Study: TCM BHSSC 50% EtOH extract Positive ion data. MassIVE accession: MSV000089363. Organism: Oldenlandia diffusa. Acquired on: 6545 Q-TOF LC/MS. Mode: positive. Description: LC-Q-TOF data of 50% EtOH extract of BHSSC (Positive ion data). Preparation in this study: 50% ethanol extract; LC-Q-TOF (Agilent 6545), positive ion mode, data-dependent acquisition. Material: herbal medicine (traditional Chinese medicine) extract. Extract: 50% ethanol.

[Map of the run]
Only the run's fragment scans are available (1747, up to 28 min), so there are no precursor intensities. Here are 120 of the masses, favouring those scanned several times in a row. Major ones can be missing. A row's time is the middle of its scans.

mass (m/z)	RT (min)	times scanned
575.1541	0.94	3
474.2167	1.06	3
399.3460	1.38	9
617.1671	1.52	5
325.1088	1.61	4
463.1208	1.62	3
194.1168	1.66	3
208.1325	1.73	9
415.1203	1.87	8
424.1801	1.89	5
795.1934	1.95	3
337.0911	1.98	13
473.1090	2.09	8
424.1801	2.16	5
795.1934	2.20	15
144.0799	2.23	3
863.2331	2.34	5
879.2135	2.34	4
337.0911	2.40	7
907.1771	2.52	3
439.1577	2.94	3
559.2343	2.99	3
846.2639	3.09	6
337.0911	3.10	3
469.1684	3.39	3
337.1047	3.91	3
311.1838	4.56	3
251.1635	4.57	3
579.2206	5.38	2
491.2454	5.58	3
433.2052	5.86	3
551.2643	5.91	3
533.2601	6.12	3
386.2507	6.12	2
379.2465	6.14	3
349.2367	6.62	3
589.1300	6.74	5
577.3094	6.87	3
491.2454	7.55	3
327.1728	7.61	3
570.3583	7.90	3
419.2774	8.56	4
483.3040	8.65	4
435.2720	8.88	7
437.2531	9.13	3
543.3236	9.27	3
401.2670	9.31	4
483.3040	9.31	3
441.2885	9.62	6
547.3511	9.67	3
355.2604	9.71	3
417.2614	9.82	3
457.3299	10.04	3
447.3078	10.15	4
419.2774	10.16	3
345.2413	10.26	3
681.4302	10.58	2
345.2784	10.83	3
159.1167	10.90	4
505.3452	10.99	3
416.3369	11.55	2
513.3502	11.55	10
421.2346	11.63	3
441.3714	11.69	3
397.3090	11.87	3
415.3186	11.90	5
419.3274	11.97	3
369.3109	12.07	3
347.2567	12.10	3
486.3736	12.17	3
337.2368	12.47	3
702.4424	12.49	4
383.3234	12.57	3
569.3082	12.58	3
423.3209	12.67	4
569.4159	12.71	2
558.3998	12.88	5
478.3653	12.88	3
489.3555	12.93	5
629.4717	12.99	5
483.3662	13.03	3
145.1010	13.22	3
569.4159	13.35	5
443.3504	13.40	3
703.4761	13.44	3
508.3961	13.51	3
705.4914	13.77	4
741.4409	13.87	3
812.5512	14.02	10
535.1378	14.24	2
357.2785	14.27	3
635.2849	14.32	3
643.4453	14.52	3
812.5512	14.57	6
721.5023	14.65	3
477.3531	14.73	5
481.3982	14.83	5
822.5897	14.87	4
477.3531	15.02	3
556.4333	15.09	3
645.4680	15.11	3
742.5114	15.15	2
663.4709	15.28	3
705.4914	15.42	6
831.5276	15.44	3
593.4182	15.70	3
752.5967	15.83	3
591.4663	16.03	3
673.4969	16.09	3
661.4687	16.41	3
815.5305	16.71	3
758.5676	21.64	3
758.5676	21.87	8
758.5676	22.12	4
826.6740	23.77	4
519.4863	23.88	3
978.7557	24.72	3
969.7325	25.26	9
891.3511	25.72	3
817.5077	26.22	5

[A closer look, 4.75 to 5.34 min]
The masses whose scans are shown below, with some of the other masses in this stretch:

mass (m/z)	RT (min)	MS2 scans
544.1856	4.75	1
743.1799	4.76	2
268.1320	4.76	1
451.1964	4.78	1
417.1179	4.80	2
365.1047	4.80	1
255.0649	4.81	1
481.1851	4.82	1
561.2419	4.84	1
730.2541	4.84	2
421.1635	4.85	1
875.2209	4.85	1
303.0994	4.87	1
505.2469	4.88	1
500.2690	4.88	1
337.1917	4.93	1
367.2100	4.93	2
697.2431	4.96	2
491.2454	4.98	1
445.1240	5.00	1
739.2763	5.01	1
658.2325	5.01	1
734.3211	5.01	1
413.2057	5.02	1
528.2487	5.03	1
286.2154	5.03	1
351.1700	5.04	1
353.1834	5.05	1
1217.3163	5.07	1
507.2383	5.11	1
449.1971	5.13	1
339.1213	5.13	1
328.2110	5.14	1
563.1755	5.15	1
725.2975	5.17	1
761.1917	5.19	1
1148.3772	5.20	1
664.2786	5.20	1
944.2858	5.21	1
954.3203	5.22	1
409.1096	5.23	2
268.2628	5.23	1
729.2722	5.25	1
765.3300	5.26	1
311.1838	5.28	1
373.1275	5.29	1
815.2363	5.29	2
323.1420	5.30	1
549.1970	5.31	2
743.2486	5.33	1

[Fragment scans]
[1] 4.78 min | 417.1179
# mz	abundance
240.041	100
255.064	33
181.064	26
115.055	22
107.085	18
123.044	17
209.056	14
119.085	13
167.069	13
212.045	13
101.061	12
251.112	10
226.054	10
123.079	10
Ion C21H21O9+, likely [M+H]+ of C21H20O9; structure open. Estimated probability 0.81.
Peaks: 255.064: C15H11O4+ | 181.064: C13H9O+ | 167.069: C9H11O3+ | 123.044: C7H7O2+ | 119.085: C9H11+ | 115.055: C9H7+ | 107.085: C8H11+

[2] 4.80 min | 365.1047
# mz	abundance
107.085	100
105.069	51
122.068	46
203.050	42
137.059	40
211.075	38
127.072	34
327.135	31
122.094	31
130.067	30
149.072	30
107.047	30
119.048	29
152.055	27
Neutral losses: C6H10O5 to 203.050. Small ions: 105.069 C8H9+.

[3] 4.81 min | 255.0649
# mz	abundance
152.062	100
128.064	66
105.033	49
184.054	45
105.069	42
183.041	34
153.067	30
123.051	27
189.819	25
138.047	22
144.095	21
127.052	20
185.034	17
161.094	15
Ion C15H11O4+, likely [M+H]+ of C15H10O4; structure open.

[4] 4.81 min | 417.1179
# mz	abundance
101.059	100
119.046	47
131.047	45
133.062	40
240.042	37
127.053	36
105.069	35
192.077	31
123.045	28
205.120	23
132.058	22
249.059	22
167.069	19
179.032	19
Ion formula probably C21H21O9+. Estimated probability 0.81.
Peaks: 249.059: C9H13O8+ | 205.120: C13H17O2+ | 167.069: C9H11O3+ | 127.053: C10H7+ | 105.069: C8H9+ | 101.059: C5H9O2+

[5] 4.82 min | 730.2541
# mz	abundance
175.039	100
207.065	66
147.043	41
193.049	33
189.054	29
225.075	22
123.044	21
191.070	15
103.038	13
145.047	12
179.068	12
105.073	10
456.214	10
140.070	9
Ion C32H44NO18+, likely [M+NH4]+ of C32H40O18; structure open. Estimated probability 0.89. Class: Prenol lipids.
Peaks: 456.214: C29H30NO4+ | 225.075: C11H13O5+ | 207.065: C11H11O4+ | 193.049: C10H9O4+ | 191.070: C11H11O3+ | 189.054: C11H9O3+ | 175.039: C10H7O3+ | 147.043: C9H7O2+ | 123.044: C7H7O2+ | 103.038: C4H7O3+

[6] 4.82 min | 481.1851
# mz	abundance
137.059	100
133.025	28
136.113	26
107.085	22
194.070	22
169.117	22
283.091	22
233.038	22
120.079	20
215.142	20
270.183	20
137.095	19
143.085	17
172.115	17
Small ions: 136.113 C9H14N+, 107.085 C8H11+.

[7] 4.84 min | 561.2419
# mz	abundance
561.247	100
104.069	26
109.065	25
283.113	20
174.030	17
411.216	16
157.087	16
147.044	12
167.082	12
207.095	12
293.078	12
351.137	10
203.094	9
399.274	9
Small ions: 104.069 C4H10NO2+.

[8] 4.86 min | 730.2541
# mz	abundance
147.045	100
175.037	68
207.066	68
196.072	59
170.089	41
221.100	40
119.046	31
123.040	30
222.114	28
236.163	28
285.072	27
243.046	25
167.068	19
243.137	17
Ion formula probably C32H44NO18+. Estimated probability 0.70.
Peaks: 243.137: C16H19O2+ | 236.163: C14H22NO2+ | 221.100: C9H17O6+ | 207.066: C11H11O4+ | 175.037: C10H7O3+

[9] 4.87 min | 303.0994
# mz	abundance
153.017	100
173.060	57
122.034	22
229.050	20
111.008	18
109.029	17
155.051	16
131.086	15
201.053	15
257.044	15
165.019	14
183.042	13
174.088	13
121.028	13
Small ions: 131.086 C10H11+, 111.008 C5H3O3+, 109.029 C6H5O2+.

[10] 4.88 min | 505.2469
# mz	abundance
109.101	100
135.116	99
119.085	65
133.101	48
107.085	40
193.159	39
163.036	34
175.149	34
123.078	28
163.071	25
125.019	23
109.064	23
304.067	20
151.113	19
Small ions: 135.116 C10H15+, 109.101 C8H13+.

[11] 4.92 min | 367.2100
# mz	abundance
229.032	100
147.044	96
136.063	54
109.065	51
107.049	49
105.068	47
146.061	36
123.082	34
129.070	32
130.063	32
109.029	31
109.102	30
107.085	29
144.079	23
Small ions: 129.070 C10H9+, 109.102 C8H13+.

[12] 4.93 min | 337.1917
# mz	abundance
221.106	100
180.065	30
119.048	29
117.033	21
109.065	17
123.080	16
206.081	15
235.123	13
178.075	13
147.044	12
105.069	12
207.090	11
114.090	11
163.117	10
Ion formula probably C21H25N2O2+. Estimated probability 0.68.
Peaks: 235.123: C16H15N2+ | 221.106: C15H13N2+ | 207.090: C14H11N2+ | 147.044: C9H7O2+ | 123.080: C8H11O+ | 119.048: C8H7O+ | 117.033: C8H5O+ | 114.090: C6H12NO+ | 109.065: C7H9O+ | 105.069: C8H9+

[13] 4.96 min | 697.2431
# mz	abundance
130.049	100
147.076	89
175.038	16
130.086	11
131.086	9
Small ions: 131.086 C10H11+, 130.049 C5H8NO3+. Tentative formulas, best first: C31H41N2O16+, score 0.08.

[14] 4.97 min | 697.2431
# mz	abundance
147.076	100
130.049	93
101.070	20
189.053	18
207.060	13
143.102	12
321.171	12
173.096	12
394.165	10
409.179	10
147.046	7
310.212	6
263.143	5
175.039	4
Small ions: 130.049 C5H8NO3+, 101.070 C4H9N2O+.

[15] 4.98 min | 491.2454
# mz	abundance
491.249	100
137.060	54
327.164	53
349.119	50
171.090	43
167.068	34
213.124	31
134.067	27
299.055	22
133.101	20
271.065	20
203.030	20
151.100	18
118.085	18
Small ions: 118.085 C5H12NO2+.

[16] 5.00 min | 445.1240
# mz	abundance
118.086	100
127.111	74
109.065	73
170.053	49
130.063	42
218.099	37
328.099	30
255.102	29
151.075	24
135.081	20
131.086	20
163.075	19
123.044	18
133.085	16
Small ions: 131.086 C10H11+, 118.086 C5H12NO2+.

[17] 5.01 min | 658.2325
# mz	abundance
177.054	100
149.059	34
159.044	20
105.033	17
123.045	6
Ion C29H40NO16+, likely [M+NH4]+ of C29H36O16; structure open. Estimated probability 0.98.
Peaks: 177.054: C10H9O3+ | 159.044: C10H7O2+ | 149.059: C9H9O2+ | 123.045: C7H7O2+ | 105.033: C7H5O+

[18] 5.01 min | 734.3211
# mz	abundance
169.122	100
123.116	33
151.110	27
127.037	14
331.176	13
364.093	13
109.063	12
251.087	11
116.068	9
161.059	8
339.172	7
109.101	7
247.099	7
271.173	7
Ion formula probably C33H52NO17+. Estimated probability 0.66.
Peaks: 364.093: C24H14NO3+ | 339.172: C25H23O+ | 169.122: C10H17O2+ | 161.059: C10H9O2+ | 151.110: C10H15O+ | 123.116: C9H15+ | 109.101: C8H13+

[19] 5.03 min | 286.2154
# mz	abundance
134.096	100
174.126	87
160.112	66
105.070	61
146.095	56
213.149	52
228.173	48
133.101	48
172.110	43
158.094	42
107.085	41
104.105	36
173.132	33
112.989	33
Ion formula probably C19H28NO+. Estimated probability 0.54.
Peaks: 228.173: C16H22N+ | 174.126: C12H16N+ | 173.132: C13H17+ | 172.110: C12H14N+ | 160.112: C11H14N+ | 146.095: C10H12N+ | 134.096: C9H12N+ | 107.085: C8H11+ | 105.070: C8H9+
Ranked candidates for C19H27NO [M+H]+: CC1=CCC2CC1C(c1ccc(N(C)C)cc1)OC2(C)C: 0.15 | CC1=CC(C)C2COC(c3ccc(N(C)C)cc3)C1C2C: 0.05 | none of these: 0.80

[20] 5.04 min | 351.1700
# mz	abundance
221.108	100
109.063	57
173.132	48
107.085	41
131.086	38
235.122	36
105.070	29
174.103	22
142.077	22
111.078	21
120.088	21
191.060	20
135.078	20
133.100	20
Tentative formulas, best first: C21H23N2O3+, score 0.89. Top candidate: [M+H]+ of C21H22N2O3. Assuming C21H23N2O3+: assigned ions: 235.122 C16H15N2+, 221.108 C15H13N2+, 191.060 C13H7N2+, 173.132 C13H17+, 131.086 C10H11+, 109.063 C7H9O+, 107.085 C8H11+, 105.070 C8H9+.

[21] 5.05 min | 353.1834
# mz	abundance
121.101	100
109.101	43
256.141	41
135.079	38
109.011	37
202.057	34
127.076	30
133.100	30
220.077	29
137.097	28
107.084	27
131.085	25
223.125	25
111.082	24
Small ions: 137.097 C9H13O+, 131.085 C10H11+, 127.076 C7H11O2+, 109.101 C8H13+.

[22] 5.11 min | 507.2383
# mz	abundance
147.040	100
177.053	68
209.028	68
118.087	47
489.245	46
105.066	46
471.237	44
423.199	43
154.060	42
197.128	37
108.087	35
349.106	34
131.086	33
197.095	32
Small ions: 131.086 C10H11+, 118.087 C5H12NO2+.

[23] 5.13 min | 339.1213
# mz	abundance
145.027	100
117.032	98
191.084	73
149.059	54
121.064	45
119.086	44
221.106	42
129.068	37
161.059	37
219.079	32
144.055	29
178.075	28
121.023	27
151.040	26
Ion formula probably C20H19O5+. Estimated probability 0.58.
Peaks: 219.079: C16H11O+ | 191.084: C15H11+ | 161.059: C10H9O2+ | 151.040: C8H7O3+ | 149.059: C9H9O2+ | 145.027: C9H5O2+ | 121.064: C8H9O+ | 119.086: C9H11+ | 117.032: C8H5O+

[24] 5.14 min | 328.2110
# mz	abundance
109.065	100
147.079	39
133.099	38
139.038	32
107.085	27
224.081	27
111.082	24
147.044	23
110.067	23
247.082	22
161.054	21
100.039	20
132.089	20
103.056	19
Ion formula probably C17H30NO5+. Estimated probability 0.66.
Peaks: 147.079: C10H11O+ | 147.044: C9H7O2+ | 139.038: C7H7O3+ | 109.065: C7H9O+ | 107.085: C8H11+ | 100.039: C4H6NO2+

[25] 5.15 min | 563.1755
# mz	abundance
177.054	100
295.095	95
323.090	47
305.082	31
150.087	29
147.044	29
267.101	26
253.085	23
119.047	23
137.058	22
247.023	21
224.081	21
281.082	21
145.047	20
Ion formula probably C27H31O13+. Estimated probability 0.81.
Peaks: 323.090: C19H15O5+ | 305.082: C19H13O4+ | 295.095: C18H15O4+ | 281.082: C17H13O4+ | 267.101: C17H15O3+ | 253.085: C16H13O3+ | 247.023: C12H7O6+ | 177.054: C10H9O3+ | 147.044: C9H7O2+ | 137.058: C8H9O2+

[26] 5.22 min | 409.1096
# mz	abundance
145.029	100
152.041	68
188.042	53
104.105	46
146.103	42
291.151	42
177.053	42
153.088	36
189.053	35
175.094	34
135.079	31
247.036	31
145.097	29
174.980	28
The ion is C17H22NaO10+. Another ion of the same compound would help confirm this. Estimated probability 0.94.
Peaks: 189.053: C11H9O3+ | 153.088: C7H14NaO2+ | 145.029: C9H5O2+

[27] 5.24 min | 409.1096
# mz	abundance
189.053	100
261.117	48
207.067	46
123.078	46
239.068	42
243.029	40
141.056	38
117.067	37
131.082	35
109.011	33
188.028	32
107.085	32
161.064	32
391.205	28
Ion formula probably C17H22NaO10+. Another ion of the same compound would help confirm this. Estimated probability 0.87.
Peaks: 189.053: C11H9O3+ | 123.078: C6H12NaO+ | 107.085: C8H11+

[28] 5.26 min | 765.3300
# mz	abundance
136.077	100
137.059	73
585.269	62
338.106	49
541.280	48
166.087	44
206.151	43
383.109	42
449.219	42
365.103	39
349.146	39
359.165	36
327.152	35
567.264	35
Neutral losses: C6H12O6 to 585.269.

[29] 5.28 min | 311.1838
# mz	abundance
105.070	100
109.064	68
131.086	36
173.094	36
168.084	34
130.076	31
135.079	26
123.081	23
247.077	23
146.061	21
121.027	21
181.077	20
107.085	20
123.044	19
Ion formula probably C17H27O5+. This spectrum alone may not be enough to confirm it. Estimated probability 0.62.
Peaks: 135.079: C9H11O+ | 131.086: C10H11+ | 123.081: C8H11O+ | 123.044: C7H7O2+ | 121.027: C7H5O2+ | 109.064: C7H9O+ | 107.085: C8H11+ | 105.070: C8H9+

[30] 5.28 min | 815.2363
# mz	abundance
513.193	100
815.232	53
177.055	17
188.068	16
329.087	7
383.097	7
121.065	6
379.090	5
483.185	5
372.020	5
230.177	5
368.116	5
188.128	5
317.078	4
Ion C37H44NaO19+, likely [M+Na]+ of C37H44O19; structure open. Another ion of the same compound would help confirm this. Estimated probability 0.81.
Peaks: 815.232: precursor | 383.097: C17H19O10+ | 379.090: C23H16NaO4+ | 329.087: C14H17O9+ | 177.055: C10H9O3+ | 121.065: C8H9O+

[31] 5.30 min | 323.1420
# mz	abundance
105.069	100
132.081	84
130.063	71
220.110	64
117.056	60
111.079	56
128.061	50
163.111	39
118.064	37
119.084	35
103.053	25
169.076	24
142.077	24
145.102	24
Small ions: 145.102 C11H13+, 132.081 C9H10N+, 105.069 C8H9+. Tentative formulas, best first: C16H23N2O3S+, score 0.32.

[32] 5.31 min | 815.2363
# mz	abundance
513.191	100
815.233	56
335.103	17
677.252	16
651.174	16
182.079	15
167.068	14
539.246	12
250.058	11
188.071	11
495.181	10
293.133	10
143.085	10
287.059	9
Ion C37H44NaO19+, likely [M+Na]+ of C37H44O19; structure open. Another ion of the same compound would help confirm this. Estimated probability 0.80.
Peaks: 815.233: precursor | 287.059: C8H15O11+ | 167.068: C7H12NaO3+ | 143.085: C11H11+

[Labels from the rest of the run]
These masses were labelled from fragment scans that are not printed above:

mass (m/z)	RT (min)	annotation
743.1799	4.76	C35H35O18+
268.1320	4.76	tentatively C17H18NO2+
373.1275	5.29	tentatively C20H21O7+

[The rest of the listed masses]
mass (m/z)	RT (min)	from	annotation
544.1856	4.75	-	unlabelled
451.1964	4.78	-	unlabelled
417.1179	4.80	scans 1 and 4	probably C21H20O9 [M+H]+
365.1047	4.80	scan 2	unlabelled
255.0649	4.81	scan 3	probably C15H10O4 [M+H]+
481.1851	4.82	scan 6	unlabelled
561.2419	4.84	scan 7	unlabelled
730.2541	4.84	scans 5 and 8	probably C32H40O18 [M+NH4]+
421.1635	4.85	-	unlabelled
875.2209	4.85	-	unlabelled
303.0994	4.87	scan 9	unlabelled
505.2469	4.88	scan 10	unlabelled
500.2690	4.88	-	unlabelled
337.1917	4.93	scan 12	tentatively C21H25N2O2+
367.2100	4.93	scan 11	unlabelled
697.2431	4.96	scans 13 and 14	unlabelled
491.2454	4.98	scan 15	unlabelled
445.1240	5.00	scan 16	unlabelled
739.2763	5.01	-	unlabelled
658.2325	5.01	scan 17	probably C29H36O16 [M+NH4]+
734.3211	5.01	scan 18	tentatively C33H52NO17+
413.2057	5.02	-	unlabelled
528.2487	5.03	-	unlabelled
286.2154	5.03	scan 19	tentatively C19H28NO+
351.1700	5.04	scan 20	unlabelled
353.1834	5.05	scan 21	unlabelled
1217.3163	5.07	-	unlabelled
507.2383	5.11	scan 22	unlabelled
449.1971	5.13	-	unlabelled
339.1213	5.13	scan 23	tentatively C20H19O5+
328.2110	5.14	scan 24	tentatively C17H30NO5+
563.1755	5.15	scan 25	tentatively C27H31O13+
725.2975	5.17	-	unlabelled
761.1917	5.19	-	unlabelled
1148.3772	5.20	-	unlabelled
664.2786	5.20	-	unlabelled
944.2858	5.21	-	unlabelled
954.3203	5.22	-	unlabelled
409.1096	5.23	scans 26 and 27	probably C17H22NaO10+
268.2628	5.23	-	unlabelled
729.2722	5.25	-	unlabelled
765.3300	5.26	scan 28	unlabelled
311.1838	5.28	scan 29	tentatively C17H27O5+
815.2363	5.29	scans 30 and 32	probably C37H44O19 [M+Na]+
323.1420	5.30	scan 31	unlabelled
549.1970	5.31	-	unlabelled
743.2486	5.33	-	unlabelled